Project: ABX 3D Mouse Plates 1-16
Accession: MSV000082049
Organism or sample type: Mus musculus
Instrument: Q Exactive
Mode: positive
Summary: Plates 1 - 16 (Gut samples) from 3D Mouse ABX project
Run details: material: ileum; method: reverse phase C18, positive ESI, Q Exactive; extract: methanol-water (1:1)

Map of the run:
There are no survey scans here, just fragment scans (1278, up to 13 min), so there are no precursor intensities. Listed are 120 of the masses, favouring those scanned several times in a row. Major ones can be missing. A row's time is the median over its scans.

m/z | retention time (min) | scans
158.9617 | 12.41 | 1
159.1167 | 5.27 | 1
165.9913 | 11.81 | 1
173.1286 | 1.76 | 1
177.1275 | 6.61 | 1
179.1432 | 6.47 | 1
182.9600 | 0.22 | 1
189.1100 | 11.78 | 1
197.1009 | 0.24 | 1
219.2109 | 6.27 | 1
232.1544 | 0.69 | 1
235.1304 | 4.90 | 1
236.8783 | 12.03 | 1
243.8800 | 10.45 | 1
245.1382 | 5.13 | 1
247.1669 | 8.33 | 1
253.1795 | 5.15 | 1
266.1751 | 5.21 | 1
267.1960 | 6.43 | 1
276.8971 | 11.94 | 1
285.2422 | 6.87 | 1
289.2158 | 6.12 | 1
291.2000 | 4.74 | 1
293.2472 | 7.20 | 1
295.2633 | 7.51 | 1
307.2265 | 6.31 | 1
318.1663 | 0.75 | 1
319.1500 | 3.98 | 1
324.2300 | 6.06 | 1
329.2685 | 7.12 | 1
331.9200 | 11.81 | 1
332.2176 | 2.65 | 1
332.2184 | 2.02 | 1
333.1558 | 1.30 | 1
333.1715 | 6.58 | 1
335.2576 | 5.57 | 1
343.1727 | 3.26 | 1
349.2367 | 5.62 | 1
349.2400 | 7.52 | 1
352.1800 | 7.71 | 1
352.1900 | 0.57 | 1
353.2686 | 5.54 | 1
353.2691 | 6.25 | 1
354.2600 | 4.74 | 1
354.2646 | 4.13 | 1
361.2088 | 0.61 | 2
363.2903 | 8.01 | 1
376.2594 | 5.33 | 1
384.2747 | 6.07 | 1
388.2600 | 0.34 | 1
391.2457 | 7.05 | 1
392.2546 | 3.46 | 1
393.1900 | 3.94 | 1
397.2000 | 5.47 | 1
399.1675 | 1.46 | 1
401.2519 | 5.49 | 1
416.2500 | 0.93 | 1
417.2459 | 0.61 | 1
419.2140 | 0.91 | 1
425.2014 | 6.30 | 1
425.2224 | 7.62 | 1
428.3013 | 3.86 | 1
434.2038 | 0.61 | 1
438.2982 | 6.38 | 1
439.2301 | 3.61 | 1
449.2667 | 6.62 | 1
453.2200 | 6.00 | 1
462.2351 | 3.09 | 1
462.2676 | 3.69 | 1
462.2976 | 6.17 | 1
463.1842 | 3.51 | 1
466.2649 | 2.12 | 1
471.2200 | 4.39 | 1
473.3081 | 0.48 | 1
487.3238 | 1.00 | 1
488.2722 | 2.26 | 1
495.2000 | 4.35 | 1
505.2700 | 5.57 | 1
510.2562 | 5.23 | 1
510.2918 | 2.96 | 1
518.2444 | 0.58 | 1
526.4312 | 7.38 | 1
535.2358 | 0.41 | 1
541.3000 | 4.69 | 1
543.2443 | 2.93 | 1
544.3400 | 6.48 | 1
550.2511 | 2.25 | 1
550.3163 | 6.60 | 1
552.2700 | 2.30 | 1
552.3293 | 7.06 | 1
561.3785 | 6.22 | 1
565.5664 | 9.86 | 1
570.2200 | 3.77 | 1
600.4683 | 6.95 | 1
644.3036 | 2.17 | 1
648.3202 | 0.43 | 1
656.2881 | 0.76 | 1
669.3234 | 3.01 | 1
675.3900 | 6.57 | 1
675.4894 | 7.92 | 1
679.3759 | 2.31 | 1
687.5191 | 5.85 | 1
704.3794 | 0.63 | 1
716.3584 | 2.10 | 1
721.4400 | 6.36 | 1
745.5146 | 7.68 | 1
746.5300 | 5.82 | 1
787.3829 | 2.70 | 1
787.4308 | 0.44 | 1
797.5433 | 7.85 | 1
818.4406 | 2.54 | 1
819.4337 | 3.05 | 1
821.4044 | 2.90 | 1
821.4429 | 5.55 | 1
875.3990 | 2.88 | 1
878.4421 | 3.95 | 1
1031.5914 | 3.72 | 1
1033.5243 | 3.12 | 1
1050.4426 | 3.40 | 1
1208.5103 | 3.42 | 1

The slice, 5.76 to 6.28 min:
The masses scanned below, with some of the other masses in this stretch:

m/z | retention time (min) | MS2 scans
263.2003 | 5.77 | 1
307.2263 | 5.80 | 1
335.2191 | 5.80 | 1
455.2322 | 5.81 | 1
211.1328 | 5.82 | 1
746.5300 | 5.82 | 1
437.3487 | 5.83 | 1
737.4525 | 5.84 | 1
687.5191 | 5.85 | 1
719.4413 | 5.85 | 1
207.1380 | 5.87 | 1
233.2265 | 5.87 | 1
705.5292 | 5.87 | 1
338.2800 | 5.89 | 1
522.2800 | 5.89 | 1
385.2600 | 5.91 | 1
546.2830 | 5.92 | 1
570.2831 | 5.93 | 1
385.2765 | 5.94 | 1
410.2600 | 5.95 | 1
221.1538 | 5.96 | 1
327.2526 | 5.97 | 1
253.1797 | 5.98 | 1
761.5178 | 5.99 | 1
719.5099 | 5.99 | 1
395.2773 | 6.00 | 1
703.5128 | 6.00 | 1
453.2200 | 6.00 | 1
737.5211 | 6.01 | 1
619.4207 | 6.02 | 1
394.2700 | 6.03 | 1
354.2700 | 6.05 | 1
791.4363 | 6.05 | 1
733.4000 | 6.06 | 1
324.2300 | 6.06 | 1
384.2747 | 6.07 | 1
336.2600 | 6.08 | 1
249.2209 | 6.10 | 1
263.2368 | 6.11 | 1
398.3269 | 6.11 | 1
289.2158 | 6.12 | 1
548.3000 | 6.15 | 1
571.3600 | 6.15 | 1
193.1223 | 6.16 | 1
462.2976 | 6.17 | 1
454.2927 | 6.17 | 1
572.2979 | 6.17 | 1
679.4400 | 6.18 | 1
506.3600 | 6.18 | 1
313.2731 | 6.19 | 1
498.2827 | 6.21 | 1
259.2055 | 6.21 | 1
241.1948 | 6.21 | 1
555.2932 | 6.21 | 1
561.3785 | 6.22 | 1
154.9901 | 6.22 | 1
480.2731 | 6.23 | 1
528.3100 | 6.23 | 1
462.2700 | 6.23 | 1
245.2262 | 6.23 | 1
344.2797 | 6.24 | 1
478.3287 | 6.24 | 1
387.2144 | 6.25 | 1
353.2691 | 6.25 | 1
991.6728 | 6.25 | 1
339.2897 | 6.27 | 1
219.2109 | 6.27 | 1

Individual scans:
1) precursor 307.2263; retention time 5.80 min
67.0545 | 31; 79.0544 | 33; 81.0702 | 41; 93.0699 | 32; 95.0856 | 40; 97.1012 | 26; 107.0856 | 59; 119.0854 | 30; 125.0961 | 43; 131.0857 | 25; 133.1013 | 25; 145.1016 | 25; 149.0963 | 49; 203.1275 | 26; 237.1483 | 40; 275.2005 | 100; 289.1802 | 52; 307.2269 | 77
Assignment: Composition C19H31O3+; not identified further.
Peaks: 67.0545 = C5H7+; 79.0544 = C6H7+; 81.0702 = C6H9+; 93.0699 = C7H9+; 95.0856 = C7H11+; 97.1012 = C7H13+; 107.0856 = C8H11+; 119.0854 = C9H11+ (C10H20O3 lost); 125.0961 = C8H13O+ (C11H18O2 lost); 131.0857 = C10H11+ (C9H20O3 lost); 133.1013 = C10H13+ (C9H18O3 lost); 145.1016 = C11H13+ (C8H18O3 lost); 149.0963 = C10H13O+ (C9H18O2 lost); 237.1483 = C14H21O3+ (C5H10 lost); 275.2005 = C18H27O2+ (CH4O lost); 307.2269 = precursor

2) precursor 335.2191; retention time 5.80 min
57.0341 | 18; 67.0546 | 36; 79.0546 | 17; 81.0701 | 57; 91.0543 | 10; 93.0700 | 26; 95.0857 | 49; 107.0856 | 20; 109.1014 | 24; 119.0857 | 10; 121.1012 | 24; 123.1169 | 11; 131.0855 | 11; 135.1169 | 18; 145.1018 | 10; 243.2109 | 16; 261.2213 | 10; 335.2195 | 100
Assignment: C18H32NaO4+; most likely C18H32O4 as [M+Na]+. No structure assigned.
Peaks: 57.0341 = C3H5O+; 67.0546 = C5H7+; 79.0546 = C6H7+; 81.0701 = C6H9+; 91.0543 = C7H7+; 93.0700 = C7H9+; 95.0857 = C7H11+; 107.0856 = C8H11+; 109.1014 = C8H13+; 119.0857 = C9H11+; 121.1012 = C9H13+; 123.1169 = C9H15+; 131.0855 = C10H11+; 135.1169 = C10H15+; 145.1018 = C11H13+; 243.2109 = C18H27+; 261.2213 = C18H29O+; 335.2195 = precursor

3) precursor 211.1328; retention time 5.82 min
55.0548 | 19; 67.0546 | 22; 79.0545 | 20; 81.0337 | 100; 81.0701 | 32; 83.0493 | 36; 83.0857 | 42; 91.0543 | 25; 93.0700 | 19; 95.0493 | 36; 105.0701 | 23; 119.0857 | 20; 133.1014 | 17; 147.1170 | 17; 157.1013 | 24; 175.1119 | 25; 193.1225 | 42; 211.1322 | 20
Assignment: Composition C12H19O3+; not identified further.
Peaks: 55.0548 = C4H7+ (C8H12O3 lost); 67.0546 = C5H7+ (C7H12O3 lost); 79.0545 = C6H7+ (C6H12O3 lost); 81.0337 = C5H5O+ (C7H14O2 lost); 81.0701 = C6H9+ (C6H10O3 lost); 83.0493 = C5H7O+ (C7H12O2 lost); 83.0857 = C6H11+ (C6H8O3 lost); 91.0543 = C7H7+ (C5H12O3 lost); 93.0700 = C7H9+ (C5H10O3 lost); 95.0493 = C6H7O+ (C6H12O2 lost); 105.0701 = C8H9+ (C4H10O3 lost); 119.0857 = C9H11+ (C3H8O3 lost); 133.1014 = C10H13+ (C2H6O3 lost); 147.1170 = C11H15+ (CH2O2 + H2O lost); 157.1013 = C12H13+ (3 H2O lost); 175.1119 = C12H15O+ (2 H2O lost); 193.1225 = C12H17O2+ (H2O lost); 211.1322 = precursor

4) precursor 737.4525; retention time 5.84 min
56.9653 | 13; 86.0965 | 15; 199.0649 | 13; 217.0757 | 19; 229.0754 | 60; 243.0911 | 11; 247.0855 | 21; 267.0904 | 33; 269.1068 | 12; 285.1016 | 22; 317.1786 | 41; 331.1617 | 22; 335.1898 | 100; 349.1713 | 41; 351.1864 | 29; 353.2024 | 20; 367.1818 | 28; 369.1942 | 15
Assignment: By mass alone: 86.0965 C5H12N+.

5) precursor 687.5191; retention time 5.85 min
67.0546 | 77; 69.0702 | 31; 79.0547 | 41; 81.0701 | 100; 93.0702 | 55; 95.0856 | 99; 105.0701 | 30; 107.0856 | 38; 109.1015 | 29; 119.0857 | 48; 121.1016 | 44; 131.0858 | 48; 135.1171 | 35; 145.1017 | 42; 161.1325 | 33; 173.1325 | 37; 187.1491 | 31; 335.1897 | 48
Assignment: By mass alone: 173.1325 C13H17+, 161.1325 C12H17+, 145.1017 C11H13+, 135.1171 C10H15+, 131.0858 C10H11+, 121.1016 C9H13+, 119.0857 C9H11+, 109.1015 C8H13+, 107.0856 C8H11+, 105.0701 C8H9+, 95.0856 C7H11+, 93.0702 C7H9+, 81.0701 C6H9+, 79.0547 C6H7+, 69.0702 C5H9+, 67.0546 C5H7+.

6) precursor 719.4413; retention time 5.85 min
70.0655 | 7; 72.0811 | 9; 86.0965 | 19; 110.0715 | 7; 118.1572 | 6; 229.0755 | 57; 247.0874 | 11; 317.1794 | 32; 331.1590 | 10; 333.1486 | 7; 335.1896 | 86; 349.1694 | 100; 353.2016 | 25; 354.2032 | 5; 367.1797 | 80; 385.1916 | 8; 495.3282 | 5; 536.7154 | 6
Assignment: By mass alone: 110.0715 C5H8N3+, 86.0965 C5H12N+, 72.0811 C4H10N+, 70.0655 C4H8N+.

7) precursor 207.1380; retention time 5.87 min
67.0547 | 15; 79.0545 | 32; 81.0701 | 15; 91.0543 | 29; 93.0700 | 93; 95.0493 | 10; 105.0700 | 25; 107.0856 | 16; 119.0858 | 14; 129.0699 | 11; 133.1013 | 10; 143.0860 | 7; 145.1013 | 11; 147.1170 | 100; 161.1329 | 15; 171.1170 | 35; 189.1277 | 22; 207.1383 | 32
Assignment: Composition C13H19O2+; not identified further.
Peaks: 67.0547 = C5H7+ (C8H12O2 lost); 79.0545 = C6H7+ (C7H12O2 lost); 81.0701 = C6H9+ (C7H10O2 lost); 91.0543 = C7H7+ (C6H12O2 lost); 93.0700 = C7H9+ (C6H10O2 lost); 95.0493 = C6H7O+ (C7H12O lost); 105.0700 = C8H9+ (C5H10O2 lost); 107.0856 = C8H11+ (C5H8O2 lost); 119.0858 = C9H11+ (C4H8O2 lost); 129.0699 = C10H9+; 133.1013 = C10H13+ (C3H6O2 lost); 143.0860 = C11H11+; 145.1013 = C11H13+ (C2H6O2 lost); 147.1170 = C11H15+ (C2H4O2 lost); 161.1329 = C12H17+ (CH2O2 lost); 171.1170 = C13H15+ (2 H2O lost); 189.1277 = C13H17O+ (H2O lost); 207.1383 = precursor

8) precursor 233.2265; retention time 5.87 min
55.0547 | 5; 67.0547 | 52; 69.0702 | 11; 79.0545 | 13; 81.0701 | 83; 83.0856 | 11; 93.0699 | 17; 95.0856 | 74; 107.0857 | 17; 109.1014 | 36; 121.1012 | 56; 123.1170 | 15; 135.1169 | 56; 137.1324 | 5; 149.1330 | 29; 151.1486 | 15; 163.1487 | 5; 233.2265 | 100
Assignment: Composition C17H29+; not identified further.
Peaks: 55.0547 = C4H7+ (C13H22 lost); 67.0547 = C5H7+ (C12H22 lost); 69.0702 = C5H9+ (C12H20 lost); 79.0545 = C6H7+ (C11H22 lost); 81.0701 = C6H9+ (C11H20 lost); 83.0856 = C6H11+ (C11H18 lost); 93.0699 = C7H9+ (C10H20 lost); 95.0856 = C7H11+ (C10H18 lost); 107.0857 = C8H11+ (C9H18 lost); 109.1014 = C8H13+ (C9H16 lost); 121.1012 = C9H13+ (C8H16 lost); 123.1170 = C9H15+ (C8H14 lost); 135.1169 = C10H15+ (C7H14 lost); 137.1324 = C10H17+ (C7H12 lost); 149.1330 = C11H17+ (C6H12 lost); 151.1486 = C11H19+ (C6H10 lost); 163.1487 = C12H19+ (C5H10 lost); 233.2265 = precursor

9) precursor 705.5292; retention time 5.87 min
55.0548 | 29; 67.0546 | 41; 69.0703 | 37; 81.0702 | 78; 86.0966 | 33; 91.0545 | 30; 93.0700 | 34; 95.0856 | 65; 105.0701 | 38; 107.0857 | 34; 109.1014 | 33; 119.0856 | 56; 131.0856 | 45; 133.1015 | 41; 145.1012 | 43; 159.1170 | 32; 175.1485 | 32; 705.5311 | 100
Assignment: By mass alone: 159.1170 C12H15+, 145.1012 C11H13+, 133.1015 C10H13+, 131.0856 C10H11+, 119.0856 C9H11+, 109.1014 C8H13+, 107.0857 C8H11+, 105.0701 C8H9+, 95.0856 C7H11+, 93.0700 C7H9+, 91.0545 C7H7+, 86.0966 C5H12N+, 81.0702 C6H9+, 69.0703 C5H9+, 67.0546 C5H7+, 55.0548 C4H7+.

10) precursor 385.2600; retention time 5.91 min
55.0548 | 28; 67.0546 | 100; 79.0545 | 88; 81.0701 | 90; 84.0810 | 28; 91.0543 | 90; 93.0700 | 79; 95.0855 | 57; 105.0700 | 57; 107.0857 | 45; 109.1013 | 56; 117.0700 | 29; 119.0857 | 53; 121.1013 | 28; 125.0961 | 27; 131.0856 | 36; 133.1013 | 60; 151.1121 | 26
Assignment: Formula candidates: C22H33N4O2+ 0.53. Top candidate: [M+H]+ of C22H32N4O2. Under C22H33N4O2+: assigned product ions: 151.1121 C10H15O+, 133.1013 C10H13+, 131.0856 C10H11+, 125.0961 C8H13O+, 121.1013 C9H13+, 119.0857 C9H11+, 117.0700 C9H9+, 109.1013 C8H13+, 107.0857 C8H11+, 105.0700 C8H9+, 95.0855 C7H11+, 93.0700 C7H9+, 91.0543 C7H7+, 84.0810 C5H10N+, 81.0701 C6H9+, 79.0545 C6H7+, 67.0546 C5H7+, 55.0548 C4H7+.

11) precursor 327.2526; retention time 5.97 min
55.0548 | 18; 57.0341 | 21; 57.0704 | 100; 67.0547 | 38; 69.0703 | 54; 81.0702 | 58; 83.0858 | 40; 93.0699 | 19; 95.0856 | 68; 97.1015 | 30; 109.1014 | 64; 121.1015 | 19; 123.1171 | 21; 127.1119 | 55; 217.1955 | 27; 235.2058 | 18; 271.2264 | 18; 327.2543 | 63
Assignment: A weak lead: MG 16:1;O, C19H36O5, [M+H-H2O]+.
Peaks: 55.0548 = C4H7+; 57.0341 = C3H5O+; 57.0704 = C4H9+; 67.0547 = C5H7+; 69.0703 = C5H9+; 81.0702 = C6H9+; 83.0858 = C6H11+; 93.0699 = C7H9+; 95.0856 = C7H11+; 97.1015 = C7H13+; 109.1014 = C8H13+; 121.1015 = C9H13+; 123.1171 = C9H15+; 127.1119 = C8H15O+; 217.1955 = C16H25+; 235.2058 = C16H27O+ (C3H8O3 lost); 271.2264 = C16H31O3+ (C3H4O lost); 327.2543 = precursor

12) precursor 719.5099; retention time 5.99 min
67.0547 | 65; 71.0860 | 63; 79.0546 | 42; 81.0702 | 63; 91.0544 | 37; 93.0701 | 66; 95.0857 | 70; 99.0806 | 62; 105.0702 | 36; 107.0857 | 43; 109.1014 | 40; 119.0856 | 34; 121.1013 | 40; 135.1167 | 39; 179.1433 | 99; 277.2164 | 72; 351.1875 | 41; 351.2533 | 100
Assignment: By mass alone: 135.1167 C10H15+, 121.1013 C9H13+, 119.0856 C9H11+, 109.1014 C8H13+, 107.0857 C8H11+, 105.0702 C8H9+, 99.0806 C6H11O+, 95.0857 C7H11+, 93.0701 C7H9+, 91.0544 C7H7+, 81.0702 C6H9+, 79.0546 C6H7+, 71.0860 C5H11+, 67.0547 C5H7+.

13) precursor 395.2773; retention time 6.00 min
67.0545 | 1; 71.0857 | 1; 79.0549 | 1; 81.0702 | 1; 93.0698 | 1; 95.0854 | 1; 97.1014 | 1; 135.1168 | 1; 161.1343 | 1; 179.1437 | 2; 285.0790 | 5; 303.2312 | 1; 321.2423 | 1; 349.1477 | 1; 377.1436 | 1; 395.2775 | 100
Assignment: By mass alone: 135.1168 C10H15+, 97.1014 C7H13+, 95.0854 C7H11+, 93.0698 C7H9+, 81.0702 C6H9+, 79.0549 C6H7+, 71.0857 C5H11+, 67.0545 C5H7+.

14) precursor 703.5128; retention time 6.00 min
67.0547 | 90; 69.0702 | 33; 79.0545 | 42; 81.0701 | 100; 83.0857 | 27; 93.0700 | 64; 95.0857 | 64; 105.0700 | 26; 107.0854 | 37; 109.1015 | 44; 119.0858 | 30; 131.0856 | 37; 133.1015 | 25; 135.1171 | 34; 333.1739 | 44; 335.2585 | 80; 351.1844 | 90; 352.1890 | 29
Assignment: By mass alone: 135.1171 C10H15+, 133.1015 C10H13+, 131.0856 C10H11+, 119.0858 C9H11+, 109.1015 C8H13+, 107.0854 C8H11+, 105.0700 C8H9+, 95.0857 C7H11+, 93.0700 C7H9+, 83.0857 C6H11+, 81.0701 C6H9+, 79.0545 C6H7+, 69.0702 C5H9+, 67.0547 C5H7+.

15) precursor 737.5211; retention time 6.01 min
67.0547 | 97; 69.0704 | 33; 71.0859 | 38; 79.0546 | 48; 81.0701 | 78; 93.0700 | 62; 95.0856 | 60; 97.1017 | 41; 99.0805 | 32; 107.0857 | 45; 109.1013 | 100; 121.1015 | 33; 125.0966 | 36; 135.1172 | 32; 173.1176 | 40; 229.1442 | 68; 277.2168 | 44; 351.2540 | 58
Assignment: By mass alone: 173.1176 C9H17O3+, 135.1172 C10H15+, 125.0966 C8H13O+, 121.1015 C9H13+, 109.1013 C8H13+, 107.0857 C8H11+, 99.0805 C6H11O+, 97.1017 C7H13+, 95.0856 C7H11+, 93.0700 C7H9+, 81.0701 C6H9+, 79.0546 C6H7+, 71.0859 C5H11+, 69.0704 C5H9+, 67.0547 C5H7+.

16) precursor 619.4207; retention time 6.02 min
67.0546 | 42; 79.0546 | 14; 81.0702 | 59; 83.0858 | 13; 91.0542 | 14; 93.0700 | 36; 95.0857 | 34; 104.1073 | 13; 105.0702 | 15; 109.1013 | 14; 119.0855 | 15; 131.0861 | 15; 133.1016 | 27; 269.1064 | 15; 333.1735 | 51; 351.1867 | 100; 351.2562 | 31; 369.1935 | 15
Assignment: Composition C36H59O8+; not identified further.
Peaks: 67.0546 = C5H7+; 79.0546 = C6H7+; 81.0702 = C6H9+; 83.0858 = C6H11+; 91.0542 = C7H7+; 93.0700 = C7H9+; 95.0857 = C7H11+; 105.0702 = C8H9+; 109.1013 = C8H13+; 119.0855 = C9H11+; 131.0861 = C10H11+; 133.1016 = C10H13+

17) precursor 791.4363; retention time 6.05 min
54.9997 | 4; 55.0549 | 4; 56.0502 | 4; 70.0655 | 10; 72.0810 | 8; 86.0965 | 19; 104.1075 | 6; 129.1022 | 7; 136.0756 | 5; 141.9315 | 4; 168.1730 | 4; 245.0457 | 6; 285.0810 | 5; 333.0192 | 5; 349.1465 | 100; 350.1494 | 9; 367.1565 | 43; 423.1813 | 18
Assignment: By mass alone: 129.1022 C6H13N2O+, 104.1075 C5H14NO+, 86.0965 C5H12N+, 72.0810 C4H10N+, 70.0655 C4H8N+.

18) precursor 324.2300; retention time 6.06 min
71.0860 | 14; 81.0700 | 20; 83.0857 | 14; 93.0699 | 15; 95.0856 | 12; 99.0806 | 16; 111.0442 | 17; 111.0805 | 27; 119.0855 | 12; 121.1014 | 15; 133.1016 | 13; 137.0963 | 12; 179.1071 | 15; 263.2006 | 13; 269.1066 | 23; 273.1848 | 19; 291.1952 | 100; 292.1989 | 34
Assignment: By mass alone: 137.0963 C9H13O+, 133.1016 C10H13+, 121.1014 C9H13+, 119.0855 C9H11+, 111.0805 C7H11O+, 111.0442 C6H7O2+, 99.0806 C6H11O+, 95.0856 C7H11+, 93.0699 C7H9+, 83.0857 C6H11+, 81.0700 C6H9+, 71.0860 C5H11+.

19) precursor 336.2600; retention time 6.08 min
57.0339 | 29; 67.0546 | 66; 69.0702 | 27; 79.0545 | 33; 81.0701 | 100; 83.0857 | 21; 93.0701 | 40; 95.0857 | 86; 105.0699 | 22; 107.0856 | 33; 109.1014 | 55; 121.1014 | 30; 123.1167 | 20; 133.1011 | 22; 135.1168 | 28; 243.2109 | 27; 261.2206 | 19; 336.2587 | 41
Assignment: By mass alone: 135.1168 C10H15+, 133.1011 C10H13+, 123.1167 C9H15+, 121.1014 C9H13+, 109.1014 C8H13+, 107.0856 C8H11+, 105.0699 C8H9+, 95.0857 C7H11+, 93.0701 C7H9+, 83.0857 C6H11+, 81.0701 C6H9+, 79.0545 C6H7+, 69.0702 C5H9+, 67.0546 C5H7+, 57.0339 C3H5O+.

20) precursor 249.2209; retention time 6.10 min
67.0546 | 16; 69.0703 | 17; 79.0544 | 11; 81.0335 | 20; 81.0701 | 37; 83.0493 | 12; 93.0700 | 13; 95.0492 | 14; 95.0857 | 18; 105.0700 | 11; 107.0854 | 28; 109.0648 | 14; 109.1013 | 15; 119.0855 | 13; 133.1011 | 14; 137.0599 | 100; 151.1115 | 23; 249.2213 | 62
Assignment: Composition C17H29O+; not identified further.
Peaks: 67.0546 = C5H7+ (C12H22O lost); 69.0703 = C5H9+ (C12H20O lost); 79.0544 = C6H7+ (C11H22O lost); 81.0335 = C5H5O+ (C12H24 lost); 81.0701 = C6H9+ (C11H20O lost); 83.0493 = C5H7O+ (C12H22 lost); 93.0700 = C7H9+ (C10H20O lost); 95.0492 = C6H7O+ (C11H22 lost); 95.0857 = C7H11+ (C10H18O lost); 105.0700 = C8H9+ (C9H20O lost); 107.0854 = C8H11+ (C9H18O lost); 109.0648 = C7H9O+ (C10H20 lost); 109.1013 = C8H13+ (C9H16O lost); 119.0855 = C9H11+ (C8H18O lost); 133.1011 = C10H13+ (C7H16O lost); 151.1115 = C10H15O+ (C7H14 lost); 249.2213 = precursor

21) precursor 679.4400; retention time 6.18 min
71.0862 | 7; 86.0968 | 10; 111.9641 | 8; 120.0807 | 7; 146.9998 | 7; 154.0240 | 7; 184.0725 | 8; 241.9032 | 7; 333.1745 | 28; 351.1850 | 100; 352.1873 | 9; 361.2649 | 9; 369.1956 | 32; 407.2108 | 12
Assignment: By mass alone: 120.0807 C8H10N+, 86.0968 C5H12N+.

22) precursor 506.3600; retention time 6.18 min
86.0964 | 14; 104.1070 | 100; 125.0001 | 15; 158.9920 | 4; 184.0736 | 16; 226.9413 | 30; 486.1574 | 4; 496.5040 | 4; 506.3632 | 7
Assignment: Likely the lipid LPC O-18:2 (C26H52NO6P, [M+H]+).
Peaks: 86.0964 = C5H12N+; 104.1070 = C5H14NO+; 125.0001 = C2H6O4P+; 184.0736 = C5H15NO4P+; 506.3632 = precursor

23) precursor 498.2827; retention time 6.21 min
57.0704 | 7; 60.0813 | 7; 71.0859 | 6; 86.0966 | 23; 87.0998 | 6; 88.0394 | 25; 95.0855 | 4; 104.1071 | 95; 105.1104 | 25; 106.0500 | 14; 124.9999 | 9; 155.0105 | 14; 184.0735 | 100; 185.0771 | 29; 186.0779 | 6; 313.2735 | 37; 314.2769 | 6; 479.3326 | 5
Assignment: Likely the lipid LPS 16:0 (C22H44NO9P, [M+H]+). A better scan would help confirm this.
Peaks: 57.0704 = C4H9+; 60.0813 = C3H10N+; 71.0859 = C5H11+; 86.0966 = C5H12N+; 88.0394 = C3H6NO2+; 95.0855 = C7H11+; 104.1071 = C5H14NO+; 106.0500 = C3H8NO3+; 124.9999 = C2H6O4P+; 155.0105 = C3H8O5P+; 184.0735 = C5H15NO4P+; 313.2735 = C19H37O3+ (C3H8NO6P lost)

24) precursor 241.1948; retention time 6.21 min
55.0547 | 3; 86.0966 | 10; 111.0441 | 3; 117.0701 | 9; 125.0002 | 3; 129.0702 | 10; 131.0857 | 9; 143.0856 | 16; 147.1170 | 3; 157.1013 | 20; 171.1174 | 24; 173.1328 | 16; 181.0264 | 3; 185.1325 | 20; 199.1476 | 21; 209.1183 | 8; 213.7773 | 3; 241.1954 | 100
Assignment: Precursor loses C3H6 to 199.1476, C4H8 to 185.1325, C5H8 to 173.1328. By mass alone: 173.1328 C13H17+, 171.1174 C13H15+, 157.1013 C12H13+, 147.1170 C11H15+, 143.0856 C11H11+, 131.0857 C10H11+, 129.0702 C10H9+, 117.0701 C9H9+, 55.0547 C4H7+.

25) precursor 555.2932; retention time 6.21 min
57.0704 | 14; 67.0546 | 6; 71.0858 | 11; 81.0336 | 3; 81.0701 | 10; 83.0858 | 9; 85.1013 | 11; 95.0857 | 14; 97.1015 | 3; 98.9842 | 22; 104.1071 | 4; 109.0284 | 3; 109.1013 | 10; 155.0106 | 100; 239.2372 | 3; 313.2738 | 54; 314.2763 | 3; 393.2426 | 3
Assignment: Likely the lipid LPI 16:0 (C25H49O12P, [M+H-H2O]+).
Peaks: 57.0704 = C4H9+; 67.0546 = C5H7+; 71.0858 = C5H11+; 81.0701 = C6H9+; 83.0858 = C6H11+; 85.1013 = C6H13+; 95.0857 = C7H11+; 98.9842 = H4O4P+; 109.1013 = C8H13+; 155.0106 = C3H8O5P+; 313.2738 = C19H37O3+

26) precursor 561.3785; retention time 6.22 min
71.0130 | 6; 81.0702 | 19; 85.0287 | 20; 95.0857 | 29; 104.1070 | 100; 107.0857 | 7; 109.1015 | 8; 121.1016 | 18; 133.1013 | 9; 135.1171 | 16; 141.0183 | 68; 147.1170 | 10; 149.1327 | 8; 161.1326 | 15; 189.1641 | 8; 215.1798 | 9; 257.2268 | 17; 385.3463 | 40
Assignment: Precursor loses C6H8O6 to 385.3463. By mass alone: 161.1326 C12H17+, 149.1327 C11H17+, 147.1170 C11H15+, 135.1171 C10H15+, 133.1013 C10H13+, 121.1016 C9H13+, 109.1015 C8H13+, 107.0857 C8H11+, 104.1070 C5H14NO+, 95.0857 C7H11+, 85.0287 C4H5O2+, 81.0702 C6H9+, 71.0130 C3H3O2+.

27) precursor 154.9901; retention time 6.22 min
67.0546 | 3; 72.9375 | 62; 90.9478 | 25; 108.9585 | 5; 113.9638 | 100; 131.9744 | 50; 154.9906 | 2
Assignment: Reads as inorganic or metal-containing ion.

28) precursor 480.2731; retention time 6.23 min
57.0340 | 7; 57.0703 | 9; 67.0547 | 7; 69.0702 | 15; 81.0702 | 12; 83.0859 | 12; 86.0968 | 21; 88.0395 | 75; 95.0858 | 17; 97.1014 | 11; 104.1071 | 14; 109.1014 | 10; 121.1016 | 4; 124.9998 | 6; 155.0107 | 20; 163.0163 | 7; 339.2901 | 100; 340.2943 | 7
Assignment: Elutes with scan 23, and the two masses fit one molecule, C22H44NO9P, as [M+H]+ there and [M+H-H2O]+ here. From this scan alone: Formula candidates: C22H43NO8P+ 0.77. Top candidate: [M+H]+ of C22H42NO8P. Under C22H43NO8P+: peaks explained: 339.2901 C21H39O3+, 163.0163 C5H8O4P+, 155.0107 C3H8O5P+, 124.9998 C2H6O4P+, 109.1014 C8H13+, 104.1071 C5H14NO+, 97.1014 C7H13+, 95.0858 C7H11+, 88.0395 C3H6NO2+, 86.0968 C5H12N+, 83.0859 C6H11+, 81.0702 C6H9+, 69.0702 C5H9+, 67.0547 C5H7+, 57.0703 C4H9+, 57.0340 C3H5O+.

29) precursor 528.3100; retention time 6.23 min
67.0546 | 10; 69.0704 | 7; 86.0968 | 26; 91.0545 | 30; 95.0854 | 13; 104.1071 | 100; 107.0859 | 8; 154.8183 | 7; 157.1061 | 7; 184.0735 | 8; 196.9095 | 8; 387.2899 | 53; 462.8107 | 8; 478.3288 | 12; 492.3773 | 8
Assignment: Tentative composition C27H47NO7P+. A better scan would help confirm this.
Peaks: 67.0546 = C5H7+; 69.0704 = C5H9+; 86.0968 = C5H12N+; 91.0545 = C7H7+; 95.0854 = C7H11+; 104.1071 = C5H14NO+; 107.0859 = C8H11+; 184.0735 = C5H15NO4P+; 387.2899 = C25H39O3+ (C2H8NO4P lost)

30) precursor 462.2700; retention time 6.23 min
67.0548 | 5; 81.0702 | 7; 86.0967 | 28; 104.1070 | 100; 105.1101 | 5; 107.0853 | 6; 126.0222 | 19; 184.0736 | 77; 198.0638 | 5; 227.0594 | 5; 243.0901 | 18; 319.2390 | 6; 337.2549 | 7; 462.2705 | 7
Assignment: By mass alone: 107.0853 C8H11+, 104.1070 C5H14NO+, 86.0967 C5H12N+, 81.0702 C6H9+.

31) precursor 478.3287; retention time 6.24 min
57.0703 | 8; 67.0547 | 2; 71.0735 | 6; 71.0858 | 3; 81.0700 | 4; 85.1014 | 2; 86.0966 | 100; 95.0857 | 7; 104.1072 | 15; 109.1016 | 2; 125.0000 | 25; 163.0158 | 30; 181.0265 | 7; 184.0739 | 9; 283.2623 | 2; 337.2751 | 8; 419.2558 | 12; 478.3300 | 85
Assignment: Likely the lipid LPC 16:0 (C24H50NO7P, [M+H-H2O]+).
Peaks: 57.0703 = C4H9+; 86.0966 = C5H12N+; 95.0857 = C7H11+; 104.1072 = C5H14NO+; 125.0000 = C2H6O4P+; 163.0158 = C5H8O4P+; 181.0265 = C5H10O5P+; 184.0739 = C5H15NO4P+; 337.2751 = C21H37O3+; 419.2558 = C21H40O6P+ (C3H9N lost); 478.3300 = precursor

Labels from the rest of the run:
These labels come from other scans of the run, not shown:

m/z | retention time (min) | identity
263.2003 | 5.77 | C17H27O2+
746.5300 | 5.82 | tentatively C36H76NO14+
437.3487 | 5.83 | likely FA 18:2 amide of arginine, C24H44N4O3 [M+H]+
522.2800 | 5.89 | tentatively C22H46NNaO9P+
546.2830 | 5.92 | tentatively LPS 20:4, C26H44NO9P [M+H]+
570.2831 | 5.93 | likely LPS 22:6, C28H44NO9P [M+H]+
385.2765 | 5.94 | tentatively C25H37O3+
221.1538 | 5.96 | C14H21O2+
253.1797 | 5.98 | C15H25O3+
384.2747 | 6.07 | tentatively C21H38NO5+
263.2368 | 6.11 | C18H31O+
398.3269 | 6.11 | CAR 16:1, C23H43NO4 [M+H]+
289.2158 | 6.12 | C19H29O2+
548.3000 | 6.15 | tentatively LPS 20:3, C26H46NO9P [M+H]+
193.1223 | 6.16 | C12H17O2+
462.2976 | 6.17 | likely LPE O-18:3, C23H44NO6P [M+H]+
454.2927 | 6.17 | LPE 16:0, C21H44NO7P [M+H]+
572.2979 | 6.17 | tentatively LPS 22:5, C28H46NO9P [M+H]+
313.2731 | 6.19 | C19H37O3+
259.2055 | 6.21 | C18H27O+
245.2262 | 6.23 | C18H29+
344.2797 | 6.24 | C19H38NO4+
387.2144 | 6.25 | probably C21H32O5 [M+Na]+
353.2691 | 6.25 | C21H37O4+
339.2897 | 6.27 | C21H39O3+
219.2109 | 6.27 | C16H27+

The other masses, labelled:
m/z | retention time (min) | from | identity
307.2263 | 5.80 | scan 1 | C19H31O3+
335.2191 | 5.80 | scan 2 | probably C18H32O4 [M+Na]+
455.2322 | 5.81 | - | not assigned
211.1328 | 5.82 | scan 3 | C12H19O3+
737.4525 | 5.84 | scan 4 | not assigned
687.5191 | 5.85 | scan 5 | not assigned
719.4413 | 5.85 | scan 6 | not assigned
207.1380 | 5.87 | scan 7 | C13H19O2+
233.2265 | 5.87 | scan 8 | C17H29+
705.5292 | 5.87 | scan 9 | not assigned
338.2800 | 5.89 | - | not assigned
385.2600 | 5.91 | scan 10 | not assigned
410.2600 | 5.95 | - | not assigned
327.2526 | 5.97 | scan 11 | tentatively MG 16:1;O, C19H36O5 [M+H-H2O]+
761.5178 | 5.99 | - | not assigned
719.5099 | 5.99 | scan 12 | not assigned
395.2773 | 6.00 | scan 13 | not assigned
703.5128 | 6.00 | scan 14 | not assigned
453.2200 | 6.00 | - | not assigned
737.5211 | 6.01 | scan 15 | not assigned
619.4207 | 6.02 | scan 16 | C36H59O8+
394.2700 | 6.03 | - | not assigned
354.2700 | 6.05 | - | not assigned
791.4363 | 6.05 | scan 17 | not assigned
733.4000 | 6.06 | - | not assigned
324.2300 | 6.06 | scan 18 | not assigned
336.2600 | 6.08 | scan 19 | not assigned
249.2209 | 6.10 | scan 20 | C17H29O+
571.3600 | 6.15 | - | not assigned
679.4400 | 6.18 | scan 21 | not assigned
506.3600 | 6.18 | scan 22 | likely LPC O-18:2, C26H52NO6P [M+H]+
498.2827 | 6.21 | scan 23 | likely LPS 16:0, C22H44NO9P [M+H]+
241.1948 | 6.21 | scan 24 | not assigned
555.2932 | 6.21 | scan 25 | likely LPI 16:0, C25H49O12P [M+H-H2O]+
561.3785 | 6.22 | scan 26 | not assigned
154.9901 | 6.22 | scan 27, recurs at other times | probably an inorganic or metal-containing ion (perhaps background, or a peak's tail)
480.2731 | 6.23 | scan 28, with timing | probably [M+H-H2O]+ of the molecule that gives 498.2827 (likely LPS 16:0)
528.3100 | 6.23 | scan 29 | tentatively C27H47NO7P+
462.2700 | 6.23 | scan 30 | not assigned
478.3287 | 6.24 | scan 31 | likely LPC 16:0, C24H50NO7P [M+H-H2O]+
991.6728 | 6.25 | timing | probably [2M+H]+ of the molecule that gives 478.3287 (likely LPC 16:0)

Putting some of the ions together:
- At 6.21 min, 2 masses probably come from one molecule, likely LPS 16:0 (C22H44NO9P): 498.2827 [M+H]+ and 480.2731 [M+H-H2O]+.
- At 6.24 min, 2 masses probably come from one molecule, likely LPC 16:0 (C24H50NO7P): 478.3287 [M+H-H2O]+ and 991.6728 [2M+H]+.